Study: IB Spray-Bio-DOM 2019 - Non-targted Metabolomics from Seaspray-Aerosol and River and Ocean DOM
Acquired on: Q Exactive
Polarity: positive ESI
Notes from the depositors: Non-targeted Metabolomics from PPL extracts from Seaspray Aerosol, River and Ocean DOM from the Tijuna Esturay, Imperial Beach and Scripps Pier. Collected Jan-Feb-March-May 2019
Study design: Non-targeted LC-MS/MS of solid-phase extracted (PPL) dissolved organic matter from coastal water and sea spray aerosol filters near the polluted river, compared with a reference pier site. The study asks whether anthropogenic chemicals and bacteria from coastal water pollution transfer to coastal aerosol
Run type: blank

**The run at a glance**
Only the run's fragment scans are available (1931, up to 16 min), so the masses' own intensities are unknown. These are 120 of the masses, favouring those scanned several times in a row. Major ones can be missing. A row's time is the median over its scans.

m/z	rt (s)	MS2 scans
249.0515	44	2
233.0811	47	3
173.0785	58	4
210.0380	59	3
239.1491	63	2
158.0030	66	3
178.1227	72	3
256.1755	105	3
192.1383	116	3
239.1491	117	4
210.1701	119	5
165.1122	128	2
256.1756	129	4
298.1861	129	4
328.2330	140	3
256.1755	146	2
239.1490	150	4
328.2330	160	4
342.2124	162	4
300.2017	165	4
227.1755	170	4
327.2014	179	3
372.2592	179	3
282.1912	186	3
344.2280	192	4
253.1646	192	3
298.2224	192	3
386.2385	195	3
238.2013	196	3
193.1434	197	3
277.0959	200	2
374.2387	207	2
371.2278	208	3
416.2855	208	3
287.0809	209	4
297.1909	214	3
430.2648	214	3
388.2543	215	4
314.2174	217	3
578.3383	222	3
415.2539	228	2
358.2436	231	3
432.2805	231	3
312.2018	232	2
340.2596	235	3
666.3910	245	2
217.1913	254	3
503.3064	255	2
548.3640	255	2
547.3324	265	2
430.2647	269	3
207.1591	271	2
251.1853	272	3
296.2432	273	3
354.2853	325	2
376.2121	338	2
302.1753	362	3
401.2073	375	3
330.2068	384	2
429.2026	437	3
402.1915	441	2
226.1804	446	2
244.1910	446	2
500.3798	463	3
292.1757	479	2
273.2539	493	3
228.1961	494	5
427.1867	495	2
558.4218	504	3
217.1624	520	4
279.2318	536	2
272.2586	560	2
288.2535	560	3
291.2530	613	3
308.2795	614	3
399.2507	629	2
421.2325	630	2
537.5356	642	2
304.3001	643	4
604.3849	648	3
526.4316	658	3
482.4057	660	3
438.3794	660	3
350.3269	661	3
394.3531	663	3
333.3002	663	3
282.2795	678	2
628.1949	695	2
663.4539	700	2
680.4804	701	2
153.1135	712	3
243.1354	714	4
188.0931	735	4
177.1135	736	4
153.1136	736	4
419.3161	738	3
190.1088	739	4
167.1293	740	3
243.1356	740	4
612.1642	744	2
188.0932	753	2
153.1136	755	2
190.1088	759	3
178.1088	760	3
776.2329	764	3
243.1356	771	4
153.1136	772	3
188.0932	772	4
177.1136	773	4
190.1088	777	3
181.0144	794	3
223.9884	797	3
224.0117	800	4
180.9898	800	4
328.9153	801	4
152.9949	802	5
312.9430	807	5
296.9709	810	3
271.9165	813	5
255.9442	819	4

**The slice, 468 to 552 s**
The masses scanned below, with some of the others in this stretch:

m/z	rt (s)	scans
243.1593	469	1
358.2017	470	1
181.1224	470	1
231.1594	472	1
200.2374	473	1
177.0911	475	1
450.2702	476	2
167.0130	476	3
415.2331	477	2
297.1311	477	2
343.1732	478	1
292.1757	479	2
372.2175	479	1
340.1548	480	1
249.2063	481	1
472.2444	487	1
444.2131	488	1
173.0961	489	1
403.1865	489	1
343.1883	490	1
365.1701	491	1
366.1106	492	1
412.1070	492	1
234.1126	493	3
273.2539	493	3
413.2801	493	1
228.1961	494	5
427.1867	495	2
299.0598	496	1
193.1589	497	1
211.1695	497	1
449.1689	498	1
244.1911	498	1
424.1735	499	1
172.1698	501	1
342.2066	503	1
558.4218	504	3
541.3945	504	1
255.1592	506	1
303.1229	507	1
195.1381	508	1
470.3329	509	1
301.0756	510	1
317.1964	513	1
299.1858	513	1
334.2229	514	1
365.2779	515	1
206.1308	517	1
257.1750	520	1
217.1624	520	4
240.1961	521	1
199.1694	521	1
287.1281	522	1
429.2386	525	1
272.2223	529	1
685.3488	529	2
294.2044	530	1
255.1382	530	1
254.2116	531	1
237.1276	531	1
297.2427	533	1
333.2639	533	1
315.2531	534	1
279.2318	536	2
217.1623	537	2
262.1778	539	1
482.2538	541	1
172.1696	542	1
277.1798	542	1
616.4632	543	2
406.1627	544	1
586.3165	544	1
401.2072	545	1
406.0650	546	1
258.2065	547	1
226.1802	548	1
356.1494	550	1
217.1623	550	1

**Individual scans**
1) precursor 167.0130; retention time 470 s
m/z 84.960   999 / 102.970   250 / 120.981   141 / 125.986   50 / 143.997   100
Reads as inorganic or metal-containing ion. (p = 0.80)

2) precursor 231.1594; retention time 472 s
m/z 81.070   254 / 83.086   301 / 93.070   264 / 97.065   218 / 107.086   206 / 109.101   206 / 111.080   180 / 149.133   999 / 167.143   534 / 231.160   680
Putatively Dodecanedioic acid (C12H22O4, [M+H]+): O=C(O)CCCCCCCCCCC(=O)O Chain isomers are possible.
Peaks: 231.160 precursor; 167.143 C11H19O+ (loss of CH2O2 + H2O); 149.133 C11H17+; 111.080 C7H11O+ (loss of C5H12O3); 109.101 C8H13+ (loss of C4H10O4); 107.086 C8H11+; 97.065 C6H9O+ (loss of C6H14O3); 93.070 C7H9+; 83.086 C6H11+ (loss of C6H12O4); 81.070 C6H9+ (loss of C6H14O4)

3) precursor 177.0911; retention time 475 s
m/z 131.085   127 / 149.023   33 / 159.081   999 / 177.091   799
C11H13O2+; most likely C11H12O2 as [M+H]+. No structure assigned. (p = 0.77).
Peaks: 177.091 precursor; 159.081 C11H11O+ (loss of H2O); 131.085 C10H11+ (loss of CH2O2)

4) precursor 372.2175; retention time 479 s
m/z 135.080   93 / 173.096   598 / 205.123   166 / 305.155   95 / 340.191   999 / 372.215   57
Composition C22H30NO4+; not identified further. (p = 0.99).
Peaks: 372.215 precursor; 340.191 C21H26NO3+ (loss of CH4O); 305.155 C21H21O2+; 205.123 C13H17O2+ (loss of C9H13NO2); 173.096 C12H13O+ (loss of C10H17NO3); 135.080 C9H11O+

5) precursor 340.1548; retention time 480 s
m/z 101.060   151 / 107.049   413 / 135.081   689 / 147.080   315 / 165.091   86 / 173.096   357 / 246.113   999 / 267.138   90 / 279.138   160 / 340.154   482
Composition C20H22NO4+; not identified further. (p = 0.99).
Peaks: 340.154 precursor; 279.138 C19H19O2+ (loss of CH3NO2); 267.138 C18H19O2+ (loss of C2H3NO2); 246.113 C14H16NO3+ (loss of C6H6O); 173.096 C12H13O+ (loss of C8H9NO3); 165.091 C10H13O2+ (loss of C10H9NO2); 147.080 C10H11O+ (loss of C10H11NO3); 135.081 C9H11O+; 107.049 C7H7O+; 101.060 C5H9O2+

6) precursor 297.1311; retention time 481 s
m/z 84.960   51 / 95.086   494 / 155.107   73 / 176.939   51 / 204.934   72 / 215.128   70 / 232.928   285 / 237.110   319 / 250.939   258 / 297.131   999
C13H22NaO6+; most likely C13H22O6 as [M+Na]+. No structure assigned. (p = 0.99).
Ranked candidates for C13H22O6 [M+Na]+: 2,2-bis(acetyloxymethyl)pentyl acetate, CCCC(COC(C)=O)(COC(C)=O)COC(C)=O: 14%; 4,7-diacetyloxyheptyl acetate, CC(=O)OCCCC(CCCOC(C)=O)OC(C)=O: 6%; (3,5-diacetyloxy-2,4-dimethylpentyl) acetate, CC(=O)OCC(C)C(OC(C)=O)C(C)COC(C)=O: 6%; CCCCC(OC(C)=O)C(COC(C)=O)OC(C)=O (in silico): 6%; none of these: 68%
Peaks: 297.131 precursor; 237.110 C11H18NaO4+ (loss of C2H4O2); 215.128 C11H19O4+ (loss of C2H3NaO2); 155.107 C9H15O2+ (loss of C4H7NaO4); 95.086 C7H11+

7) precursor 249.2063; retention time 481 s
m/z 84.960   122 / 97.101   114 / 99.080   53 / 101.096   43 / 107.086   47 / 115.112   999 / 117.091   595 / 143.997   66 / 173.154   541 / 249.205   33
C13H29O4+; most likely C13H28O4 as [M+H]+. No structure assigned. (p = 0.98). Likely class: Organooxygen compounds.
Peaks: 249.205 precursor; 173.154 C10H21O2+ (loss of C3H8O2); 117.091 C6H13O2+ (loss of C7H16O2); 115.112 C7H15O+ (loss of C6H14O3); 107.086 C8H11+; 101.096 C6H13O+ (loss of C7H16O3); 99.080 C6H11O+; 97.101 C7H13+

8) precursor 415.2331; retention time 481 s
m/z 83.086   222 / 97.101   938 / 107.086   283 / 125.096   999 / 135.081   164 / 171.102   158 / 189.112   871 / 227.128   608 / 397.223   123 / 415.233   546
Composition C21H35O8+; not identified further. (p = 0.94).
Peaks: 415.233 precursor; 397.223 C21H33O7+ (loss of H2O); 227.128 C12H19O4+ (loss of C9H16O4); 189.112 C9H17O4+; 171.102 C9H15O3+; 135.081 C9H11O+; 125.096 C8H13O+; 107.086 C8H11+; 97.101 C7H13+; 83.086 C6H11+

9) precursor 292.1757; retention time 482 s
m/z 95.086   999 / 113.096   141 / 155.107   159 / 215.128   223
Elutes with scan 6, and together they fit one molecule, C13H22O6, as [M+Na]+ there and [M+NH4]+ here. The ion is then C13H26NO6+.
Peaks: 215.128 C11H19O4+ (loss of C2H7NO2); 155.107 C9H15O2+ (loss of C4H11NO4); 113.096 C7H13O+ (loss of C6H13NO5); 95.086 C7H11+ (loss of C6H15NO6)

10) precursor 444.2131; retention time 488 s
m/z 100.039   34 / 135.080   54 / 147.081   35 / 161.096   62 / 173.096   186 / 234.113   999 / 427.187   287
Composition C23H30N3O6+; not identified further. (p = 1.00).
Peaks: 427.187 C23H27N2O6+ (loss of NH3); 234.113 C13H16NO3+; 173.096 C12H13O+; 161.096 C11H13O+; 135.080 C9H11O+

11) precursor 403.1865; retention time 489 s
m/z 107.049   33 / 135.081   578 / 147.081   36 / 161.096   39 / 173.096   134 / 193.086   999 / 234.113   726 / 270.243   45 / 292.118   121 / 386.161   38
C21H27N2O6+; most likely C21H23NO6 as [M+NH4]+. No structure assigned. (p = 0.95). Likely class: Benzene and substituted derivatives.
Peaks: 292.118 C15H18NO5+ (loss of C6H9NO); 234.113 C13H16NO3+ (loss of C8H11NO3); 193.086 C11H13O3+; 173.096 C12H13O+; 135.081 C9H11O+

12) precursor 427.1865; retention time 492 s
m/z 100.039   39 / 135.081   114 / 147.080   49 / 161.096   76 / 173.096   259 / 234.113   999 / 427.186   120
Tentatively CC(C)(c1ccc(OCC2CNC(=O)O2)cc1)c1ccc(OCC2CNC(=O)O2)cc1 (C23H26N2O6, [M+H]+). (p = 0.56).
Ranked candidates for C23H26N2O6 [M+H]+: CC(C)(c1ccc(OCC2CNC(=O)O2)cc1)c1ccc(OCC2CNC(=O)O2)cc1: 56%; none of these: 44%
Peaks: 427.186 precursor; 234.113 C13H16NO3+ (loss of C10H11NO3); 173.096 C12H13O+; 161.096 C11H13O+; 147.080 C10H11O+; 135.081 C9H11O+

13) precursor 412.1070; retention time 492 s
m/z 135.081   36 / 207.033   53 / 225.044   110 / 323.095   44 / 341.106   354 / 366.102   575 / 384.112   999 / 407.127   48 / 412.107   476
Mass differences fit CO to 384.112, CH2O2 to 366.102. Candidate ion formulas, none certain: C16H24ClN3NaO4S+, score 0.13. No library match.

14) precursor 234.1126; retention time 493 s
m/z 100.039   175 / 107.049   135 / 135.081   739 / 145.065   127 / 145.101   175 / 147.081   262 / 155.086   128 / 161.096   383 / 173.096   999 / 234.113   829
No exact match. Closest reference: Metaxalone, Cc1cc(C)cc(OCC2CNC(=O)O2)c1 ([M+H]+ 222.1125), shifted by +12.0000 (+C). So [M+H]+ of C13H15NO3. Treat the relationship as a lead only.
Peaks: 234.113 precursor; 173.096 C12H13O+ (loss of CH3NO2); 161.096 C11H13O+ (loss of C2H3NO2); 155.086 C12H11+ (loss of CH5NO3); 147.081 C10H11O+ (loss of C3H5NO2); 145.101 C11H13+ (loss of C2H3NO3); 145.065 C10H9O+ (loss of C3H7NO2); 135.081 C9H11O+ (loss of C4H5NO2); 107.049 C7H7O+ (loss of C6H9NO2); 100.039 C4H6NO2+ (loss of C9H10O)

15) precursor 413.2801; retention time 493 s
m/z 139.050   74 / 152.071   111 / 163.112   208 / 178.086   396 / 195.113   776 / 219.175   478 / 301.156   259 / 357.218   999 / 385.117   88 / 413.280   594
C25H37N2O3+; most likely C25H36N2O3 as [M+H]+. No structure assigned. (p = 0.96).
Peaks: 413.280 precursor; 357.218 C21H29N2O3+ (loss of C4H8); 301.156 C17H21N2O3+ (loss of C8H16); 219.175 C15H23O+ (loss of C10H14N2O2); 195.113 C10H15N2O2+; 178.086 C10H12NO2+; 163.112 C11H15O+; 152.071 C8H10NO2+; 139.050 C6H7N2O2+

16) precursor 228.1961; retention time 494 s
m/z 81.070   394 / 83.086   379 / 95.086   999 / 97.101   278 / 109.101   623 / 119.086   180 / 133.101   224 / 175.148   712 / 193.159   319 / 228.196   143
Composition C13H26NO2+; not identified further. (p = 1.00).
Peaks: 228.196 precursor; 193.159 C13H21O+ (loss of H2O + NH3); 175.148 C13H19+ (loss of 2 H2O + NH3); 133.101 C10H13+; 119.086 C9H11+; 109.101 C8H13+ (loss of C5H13NO2); 97.101 C7H13+ (loss of C6H13NO2); 95.086 C7H11+ (loss of C6H15NO2); 83.086 C6H11+ (loss of C7H15NO2); 81.070 C6H9+ (loss of C7H17NO2)

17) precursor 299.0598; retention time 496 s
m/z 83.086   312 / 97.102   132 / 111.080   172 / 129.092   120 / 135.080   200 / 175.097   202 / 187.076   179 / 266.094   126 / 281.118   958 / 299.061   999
Best ion formula, uncertain: C19H13ClNa+. This ion alone may not settle the call.

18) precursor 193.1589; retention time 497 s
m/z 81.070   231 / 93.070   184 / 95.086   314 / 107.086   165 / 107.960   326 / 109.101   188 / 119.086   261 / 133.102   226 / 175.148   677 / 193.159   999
Composition C13H21O+; not identified further. Possibly formed in the source. (p = 1.00).
Peaks: 193.159 precursor; 175.148 C13H19+ (loss of H2O); 133.102 C10H13+ (loss of C3H8O); 119.086 C9H11+ (loss of C4H10O); 109.101 C8H13+ (loss of C5H8O); 107.086 C8H11+ (loss of C5H10O); 95.086 C7H11+ (loss of C6H10O); 93.070 C7H9+ (loss of C6H12O); 81.070 C6H9+ (loss of C7H12O)

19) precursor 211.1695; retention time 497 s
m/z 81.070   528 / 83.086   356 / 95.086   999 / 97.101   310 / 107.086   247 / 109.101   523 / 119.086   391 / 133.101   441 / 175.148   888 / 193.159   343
Composition C13H23O2+; not identified further. (p = 1.00).
Peaks: 193.159 C13H21O+ (loss of H2O); 175.148 C13H19+ (loss of 2 H2O); 133.101 C10H13+; 109.101 C8H13+ (loss of C5H10O2); 107.086 C8H11+ (loss of C5H12O2); 97.101 C7H13+ (loss of C6H10O2); 95.086 C7H11+ (loss of C6H12O2); 83.086 C6H11+ (loss of C7H12O2); 81.070 C6H9+ (loss of C7H14O2)

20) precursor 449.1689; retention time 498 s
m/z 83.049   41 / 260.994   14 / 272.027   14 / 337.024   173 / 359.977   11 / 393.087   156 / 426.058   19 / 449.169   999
Appears at about the same time as scan 12, and together they fit one molecule, C23H26N2O6, as [M+H]+ there and [M+Na]+ here. The ion is then C23H26N2NaO6+.

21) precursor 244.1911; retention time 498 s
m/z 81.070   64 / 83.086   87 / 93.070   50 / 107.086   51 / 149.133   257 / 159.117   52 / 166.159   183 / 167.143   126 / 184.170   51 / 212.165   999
C13H26NO3+; most likely C13H25NO3 as [M+H]+. No structure assigned. (p = 1.00). Likely class: Fatty Acyls.
Peaks: 212.165 C12H22NO2+ (loss of CH4O); 184.170 C11H22NO+ (loss of C2H4O2); 167.143 C11H19O+ (loss of C2H7NO2); 166.159 C11H20N+ (loss of C2H6O3); 159.117 C12H15+; 149.133 C11H17+; 107.086 C8H11+; 93.070 C7H9+; 83.086 C6H11+ (loss of C7H15NO3); 81.070 C6H9+ (loss of C7H17NO3)

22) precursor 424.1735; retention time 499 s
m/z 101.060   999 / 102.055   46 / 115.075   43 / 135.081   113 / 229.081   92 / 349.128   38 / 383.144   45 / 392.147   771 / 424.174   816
Best ion formula, uncertain: C22H27NNaO6+. (p = 0.73).
Peaks: 424.174 precursor; 392.147 C21H23NNaO5+ (loss of CH4O); 135.081 C9H11O+; 115.075 C6H11O2+; 102.055 C4H8NO2+; 101.060 C5H9O2+

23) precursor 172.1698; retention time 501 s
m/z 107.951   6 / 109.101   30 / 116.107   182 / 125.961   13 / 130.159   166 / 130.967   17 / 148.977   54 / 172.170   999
C10H22NO+; most likely C10H21NO as [M+H]+. No structure assigned. (p = 0.97).
Ranked candidates for C10H21NO [M+H]+: N,N-Dibutylacetamide, CCCCN(CCCC)C(C)=O: 17%; none of these: 83%
Peaks: 172.170 precursor; 130.159 C8H20N+ (loss of C2H2O); 116.107 C6H14NO+ (loss of C4H8); 109.101 C8H13+

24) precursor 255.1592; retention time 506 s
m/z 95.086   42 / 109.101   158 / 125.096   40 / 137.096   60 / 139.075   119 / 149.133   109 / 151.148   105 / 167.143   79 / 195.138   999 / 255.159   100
Composition C14H23O4+; not identified further. (p = 0.99).
Peaks: 255.159 precursor; 195.138 C12H19O2+ (loss of C2H4O2); 167.143 C11H19O+ (loss of C3H4O3); 151.148 C11H19+ (loss of C3H4O4); 149.133 C11H17+ (loss of C3H6O4); 139.075 C8H11O2+ (loss of C6H12O2); 137.096 C9H13O+ (loss of C5H10O3); 125.096 C8H13O+ (loss of C6H10O3); 109.101 C8H13+ (loss of C6H10O4); 95.086 C7H11+ (loss of C7H12O4)

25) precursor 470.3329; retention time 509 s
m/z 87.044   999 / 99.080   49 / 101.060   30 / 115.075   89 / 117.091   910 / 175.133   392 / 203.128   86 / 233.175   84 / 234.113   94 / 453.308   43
C22H48NO9+; most likely C22H44O9 as [M+NH4]+. No structure assigned. (p = 0.96).
Peaks: 234.113 C13H16NO3+; 233.175 C12H25O4+; 203.128 C10H19O4+; 175.133 C9H19O3+; 117.091 C6H13O2+; 115.075 C6H11O2+; 99.080 C6H11O+; 87.044 C4H7O2+

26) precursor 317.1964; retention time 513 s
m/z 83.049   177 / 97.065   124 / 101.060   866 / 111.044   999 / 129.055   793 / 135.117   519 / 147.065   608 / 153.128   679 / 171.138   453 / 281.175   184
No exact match. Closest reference: 3-hydroxydecanoyl glutamic acid, CCCCCCCC(O)CC(=O)NC(CCC(=O)O)C(=O)O ([M+H]+ 318.1911), shifted by -0.9952 (+CH -N). Ion C16H29O6+, neutral C16H28O6. The formula is firmer than the structure.
Peaks: 281.175 C16H25O4+ (loss of 2 H2O); 153.128 C10H17O+ (loss of C6H12O5); 147.065 C6H11O4+ (loss of C10H18O2); 135.117 C10H15+ (loss of C6H14O6); 129.055 C6H9O3+ (loss of C10H20O3); 101.060 C5H9O2+; 97.065 C6H9O+; 83.049 C5H7O+

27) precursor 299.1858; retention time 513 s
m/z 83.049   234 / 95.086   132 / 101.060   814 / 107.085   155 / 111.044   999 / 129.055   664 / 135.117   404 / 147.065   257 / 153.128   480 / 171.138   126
Elutes with scan 26, and the two masses fit one molecule, C16H28O6, as [M+H]+ there and [M+H-H2O]+ here. That would make the ion C16H27O5+.
Peaks: 171.138 C10H19O2+ (loss of C6H8O3); 153.128 C10H17O+ (loss of C6H10O4); 147.065 C6H11O4+ (loss of C10H16O); 135.117 C10H15+ (loss of C6H12O5); 129.055 C6H9O3+ (loss of C10H18O2); 111.044 C6H7O2+ (loss of C10H20O3); 107.085 C8H11+ (loss of C8H16O5); 101.060 C5H9O2+ (loss of C11H18O3); 95.086 C7H11+; 83.049 C5H7O+

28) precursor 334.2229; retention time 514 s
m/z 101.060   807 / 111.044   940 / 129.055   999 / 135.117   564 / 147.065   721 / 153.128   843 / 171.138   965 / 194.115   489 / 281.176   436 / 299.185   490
Elutes with scan 26, and the two masses fit one molecule, C16H28O6, as [M+H]+ there and [M+NH4]+ here. So this ion is probably C16H32NO6+.
Ranked candidates for C16H28O6 [M+NH4]+: O=C(O)CCCCCCCCCOC(=O)CCCCC(=O)O (in silico): 17%; none of these: 83%
Peaks: 299.185 C16H27O5+ (loss of H2O + NH3); 281.176 C16H25O4+ (loss of 2 H2O + NH3); 171.138 C10H19O2+ (loss of C6H13NO4); 153.128 C10H17O+ (loss of C6H15NO5); 147.065 C6H11O4+ (loss of C10H21NO2); 135.117 C10H15+; 129.055 C6H9O3+; 111.044 C6H7O2+; 101.060 C5H9O2+

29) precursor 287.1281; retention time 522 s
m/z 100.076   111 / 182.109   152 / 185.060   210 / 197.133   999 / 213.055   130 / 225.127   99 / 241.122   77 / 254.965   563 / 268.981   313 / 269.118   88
Composition C17H19O4+; not identified further. (p = 1.00).
Peaks: 269.118 C17H17O3+ (loss of H2O); 241.122 C16H17O2+ (loss of CH2O2); 225.127 C16H17O+ (loss of CH2O3); 213.055 C13H9O3+ (loss of C4H10O); 197.133 C15H17+ (loss of C2H2O4); 185.060 C12H9O2+ (loss of C5H10O2); 182.109 C14H14+•

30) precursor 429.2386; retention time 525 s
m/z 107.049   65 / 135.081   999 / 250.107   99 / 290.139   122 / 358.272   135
Composition C24H33N2O5+; not identified further. (p = 0.97).
Peaks: 290.139 C16H20NO4+ (loss of C8H13NO); 250.107 C13H16NO4+ (loss of C11H17NO); 135.081 C9H11O+; 107.049 C7H7O+

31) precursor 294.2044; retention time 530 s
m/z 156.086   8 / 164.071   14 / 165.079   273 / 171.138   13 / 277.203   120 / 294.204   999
Composition C15H29NNaO3+; not identified further. This ion alone may not settle the call.

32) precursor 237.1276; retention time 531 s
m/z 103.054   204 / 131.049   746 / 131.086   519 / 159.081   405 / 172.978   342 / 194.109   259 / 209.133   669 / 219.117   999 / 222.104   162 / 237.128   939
Composition C17H17O+; not identified further. (p = 1.00).
Peaks: 237.128 precursor; 222.104 C16H14O+•; 219.117 C17H15+ (loss of H2O); 209.133 C16H17+ (loss of CO); 194.109 C15H14+•; 159.081 C11H11O+ (loss of C6H6); 131.086 C10H11+ (loss of C7H6O); 131.049 C9H7O+ (loss of C8H10); 103.054 C8H7+ (loss of C9H10O)

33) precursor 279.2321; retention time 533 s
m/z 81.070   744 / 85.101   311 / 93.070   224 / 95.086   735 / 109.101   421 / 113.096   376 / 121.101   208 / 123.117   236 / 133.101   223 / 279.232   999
Composition C18H31O2+; not identified further. (p = 1.00).
Peaks: 279.232 precursor; 133.101 C10H13+ (loss of C8H18O2); 123.117 C9H15+ (loss of C9H16O2); 121.101 C9H13+ (loss of C9H18O2); 113.096 C7H13O+ (loss of C11H18O); 109.101 C8H13+ (loss of C10H18O2); 95.086 C7H11+ (loss of C11H20O2); 93.070 C7H9+ (loss of C11H22O2); 85.101 C6H13+ (loss of C12H18O2); 81.070 C6H9+ (loss of C12H22O2)

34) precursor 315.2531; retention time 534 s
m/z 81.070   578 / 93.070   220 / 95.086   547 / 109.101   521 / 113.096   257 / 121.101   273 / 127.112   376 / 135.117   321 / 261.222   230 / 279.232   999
C18H35O4+; most likely C18H34O4 as [M+H]+. No structure assigned. (p = 0.79).
Ranked candidates for C18H34O4 [M+H]+: 18-hydroxy-(9,10)-epoxy-octadecanoate, O=C(O)CCCCCCCC1OC1CCCCCCCCO: 10%; none of these: 90%
Peaks: 279.232 C18H31O2+ (loss of 2 H2O); 261.222 C18H29O+ (loss of 3 H2O); 135.117 C10H15+; 127.112 C8H15O+ (loss of C10H20O3); 121.101 C9H13+; 113.096 C7H13O+; 109.101 C8H13+; 95.086 C7H11+; 93.070 C7H9+; 81.070 C6H9+

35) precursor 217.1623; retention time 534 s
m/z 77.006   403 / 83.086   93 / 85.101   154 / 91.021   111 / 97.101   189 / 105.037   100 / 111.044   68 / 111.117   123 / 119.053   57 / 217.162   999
C12H25OS+; most likely C12H24OS as [M+H]+. No structure assigned. (p = 0.90).
Peaks: 217.162 precursor; 119.053 C5H11OS+ (loss of C7H14); 111.117 C8H15+ (loss of C4H10OS); 105.037 C4H9OS+ (loss of C8H16); 97.101 C7H13+ (loss of C5H12OS); 91.021 C3H7OS+ (loss of C9H18); 85.101 C6H13+ (loss of C6H12OS); 83.086 C6H11+ (loss of C6H14OS); 77.006 C2H5OS+ (loss of C10H20)

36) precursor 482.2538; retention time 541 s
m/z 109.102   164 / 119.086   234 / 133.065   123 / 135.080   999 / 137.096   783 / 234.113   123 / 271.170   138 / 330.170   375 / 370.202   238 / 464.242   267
The ion is best explained as C28H36NO6+.
Peaks: 370.202 C22H28NO4+ (loss of C6H8O2); 330.170 C19H24NO4+ (loss of C9H12O2); 271.170 C18H23O2+; 234.113 C13H16NO3+; 137.096 C9H13O+; 135.080 C9H11O+; 133.065 C9H9O+; 119.086 C9H11+; 109.102 C8H13+

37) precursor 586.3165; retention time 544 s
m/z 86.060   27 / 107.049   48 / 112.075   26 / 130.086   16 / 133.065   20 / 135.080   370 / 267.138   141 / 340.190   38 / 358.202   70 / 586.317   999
C36H44NO6+; most likely C36H43NO6 as [M+H]+. No structure assigned. (p = 0.93).
Ranked candidates for C36H43NO6 [M+H]+: CC(C)(c1ccc(O)cc1)c1ccc(OCC(O)CNCC(O)COc2ccc(C(C)(C)c3ccc(O)cc3)cc2)cc1 (in silico): 18%; none of these: 82%
Peaks: 586.317 precursor; 358.202 C21H28NO4+; 340.190 C21H26NO3+; 267.138 C18H19O2+; 135.080 C9H11O+; 133.065 C9H9O+; 130.086 C6H12NO2+; 112.075 C6H10NO+; 107.049 C7H7O+; 86.060 C4H8NO+

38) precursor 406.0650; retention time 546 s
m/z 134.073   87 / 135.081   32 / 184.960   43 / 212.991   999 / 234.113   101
C19H21BrNO4+; most likely C19H20BrNO4 as [M+H]+. No structure assigned. (p = 0.93).
Ranked candidates for C19H20BrNO4 [M+H]+: CC(C)(c1ccc(OCC2CNC(=O)O2)cc1)c1ccc(O)c(Br)c1 (in silico): 12%; none of these: 88%
Peaks: 234.113 C13H16NO3+ (loss of C6H5BrO); 212.991 C9H10BrO+ (loss of C10H11NO3); 184.960 C7H6BrO+

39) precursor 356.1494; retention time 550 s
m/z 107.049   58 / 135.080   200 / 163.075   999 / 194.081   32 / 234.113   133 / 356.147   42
Composition C20H22NO5+; not identified further. (p = 1.00).
Peaks: 356.147 precursor; 234.113 C13H16NO3+ (loss of C7H6O2); 163.075 C10H11O2+ (loss of C10H11NO3); 135.080 C9H11O+; 107.049 C7H7O+

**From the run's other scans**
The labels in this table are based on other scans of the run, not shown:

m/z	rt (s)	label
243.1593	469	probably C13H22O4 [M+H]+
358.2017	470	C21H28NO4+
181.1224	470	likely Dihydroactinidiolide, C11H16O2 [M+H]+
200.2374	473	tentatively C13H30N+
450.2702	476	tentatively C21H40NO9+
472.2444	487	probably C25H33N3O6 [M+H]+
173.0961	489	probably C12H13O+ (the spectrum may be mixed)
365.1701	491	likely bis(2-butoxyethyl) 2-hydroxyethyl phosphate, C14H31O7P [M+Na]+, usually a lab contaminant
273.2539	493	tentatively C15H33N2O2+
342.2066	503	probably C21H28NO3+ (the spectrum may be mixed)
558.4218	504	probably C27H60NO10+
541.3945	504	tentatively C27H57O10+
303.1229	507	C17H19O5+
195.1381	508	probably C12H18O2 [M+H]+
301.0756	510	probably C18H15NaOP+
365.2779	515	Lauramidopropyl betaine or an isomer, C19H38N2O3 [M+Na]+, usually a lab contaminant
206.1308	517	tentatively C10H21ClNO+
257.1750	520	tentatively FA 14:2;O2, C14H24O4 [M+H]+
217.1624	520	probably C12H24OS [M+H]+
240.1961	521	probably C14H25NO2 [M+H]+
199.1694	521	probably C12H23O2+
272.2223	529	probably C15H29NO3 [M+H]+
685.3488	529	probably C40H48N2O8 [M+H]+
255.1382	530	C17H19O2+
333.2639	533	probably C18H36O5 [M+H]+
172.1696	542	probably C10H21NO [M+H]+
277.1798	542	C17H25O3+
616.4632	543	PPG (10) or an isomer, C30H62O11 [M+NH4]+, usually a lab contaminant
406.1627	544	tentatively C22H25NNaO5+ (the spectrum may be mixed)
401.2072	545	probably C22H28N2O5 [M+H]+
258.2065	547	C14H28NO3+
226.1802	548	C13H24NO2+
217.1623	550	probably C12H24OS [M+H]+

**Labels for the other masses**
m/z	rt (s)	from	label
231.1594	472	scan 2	putatively Dodecanedioic acid or an isomer, C12H22O4 [M+H]+
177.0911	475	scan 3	probably C11H12O2 [M+H]+
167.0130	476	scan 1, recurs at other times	probably an inorganic or metal-containing ion (perhaps background, or a peak's tail)
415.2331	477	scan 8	C21H35O8+
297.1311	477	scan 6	probably C13H22O6 [M+Na]+
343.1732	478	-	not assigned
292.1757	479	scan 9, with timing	probably [M+NH4]+ of the molecule that gives 297.1311 (C13H22O6)
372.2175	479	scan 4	C22H30NO4+
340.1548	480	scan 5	C20H22NO4+
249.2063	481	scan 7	probably C13H28O4 [M+H]+
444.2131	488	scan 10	C23H30N3O6+
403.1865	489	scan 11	probably C21H23NO6 [M+NH4]+
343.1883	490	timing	probably [M+H]+ of the molecule that gives 365.1701 (likely bis(2-butoxyethyl) 2-hydroxyethyl phosphate), usually a lab contaminant
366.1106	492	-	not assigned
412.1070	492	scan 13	not assigned
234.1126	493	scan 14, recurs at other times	probably C13H15NO3 [M+H]+ (perhaps background, or a peak's tail)
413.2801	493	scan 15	probably C25H36N2O3 [M+H]+
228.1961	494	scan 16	C13H26NO2+
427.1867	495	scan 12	tentatively CC(C)(c1ccc(OCC2CNC(=O)O2)cc1)c1ccc(OCC2CNC(=O)O2)cc1, C23H26N2O6 [M+H]+, usually a lab contaminant
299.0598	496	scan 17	tentatively C19H13ClNa+
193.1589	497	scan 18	C13H21O+
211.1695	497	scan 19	C13H23O2+
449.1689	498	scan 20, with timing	probably [M+Na]+ of the molecule that gives 427.1867 (C23H26N2O6), usually a lab contaminant
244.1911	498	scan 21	probably C13H25NO3 [M+H]+
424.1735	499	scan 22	tentatively C22H27NNaO6+
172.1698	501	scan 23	probably C10H21NO [M+H]+
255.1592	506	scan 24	C14H23O4+
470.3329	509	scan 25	probably C22H44O9 [M+NH4]+
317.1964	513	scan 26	probably C16H28O6 [M+H]+
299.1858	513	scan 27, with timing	probably [M+H-H2O]+ of the molecule that gives 317.1964 (C16H28O6)
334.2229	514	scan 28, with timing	probably [M+NH4]+ of the molecule that gives 317.1964 (C16H28O6)
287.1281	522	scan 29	C17H19O4+
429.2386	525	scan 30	C24H33N2O5+
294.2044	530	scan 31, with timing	probably [M+Na]+ of the molecule that gives 272.2223 (C15H29NO3)
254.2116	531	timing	probably [M+H-H2O]+ of the molecule that gives 272.2223 (C15H29NO3)
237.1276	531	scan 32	C17H17O+
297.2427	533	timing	probably [M+H-2H2O]+ of the molecule that gives 333.2639 (C18H36O5)
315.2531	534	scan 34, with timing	probably [M+H-H2O]+ of the molecule that gives 333.2639 (C18H36O5)
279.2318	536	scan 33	C18H31O2+
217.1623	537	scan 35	probably C12H24OS [M+H]+
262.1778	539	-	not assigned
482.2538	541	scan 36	C28H36NO6+
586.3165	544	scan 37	probably C36H43NO6 [M+H]+
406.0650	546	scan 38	probably C19H20BrNO4 [M+H]+
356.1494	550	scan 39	C20H22NO5+

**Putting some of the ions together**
- At 477 s, 2 masses probably come from one molecule, C13H22O6: 297.1311 [M+Na]+ and 292.1757 [M+NH4]+.
- At 491 s, 2 masses probably come from one molecule, likely bis(2-butoxyethyl) 2-hydroxyethyl phosphate (C14H31O7P), usually a lab contaminant: 365.1701 [M+Na]+ and 343.1883 [M+H]+.
- At 495 s, 2 masses probably come from one molecule, tentatively CC(C)(c1ccc(OCC2CNC(=O)O2)cc1)c1ccc(OCC2CNC(=O)O2)cc1 (C23H26N2O6), usually a lab contaminant: 427.1867 [M+H]+ and 449.1689 [M+Na]+.
- At 513 s, 3 masses probably come from one molecule, C16H28O6: 317.1964 [M+H]+, 334.2229 [M+NH4]+ and 299.1858 [M+H-H2O]+.
- At 529 s, 3 masses probably come from one molecule, C15H29NO3: 272.2223 [M+H]+, 294.2044 [M+Na]+ and 254.2116 [M+H-H2O]+.
- At 533 s, 3 masses probably come from one molecule, C18H36O5: 333.2639 [M+H]+, 315.2531 [M+H-H2O]+ and 297.2427 [M+H-2H2O]+.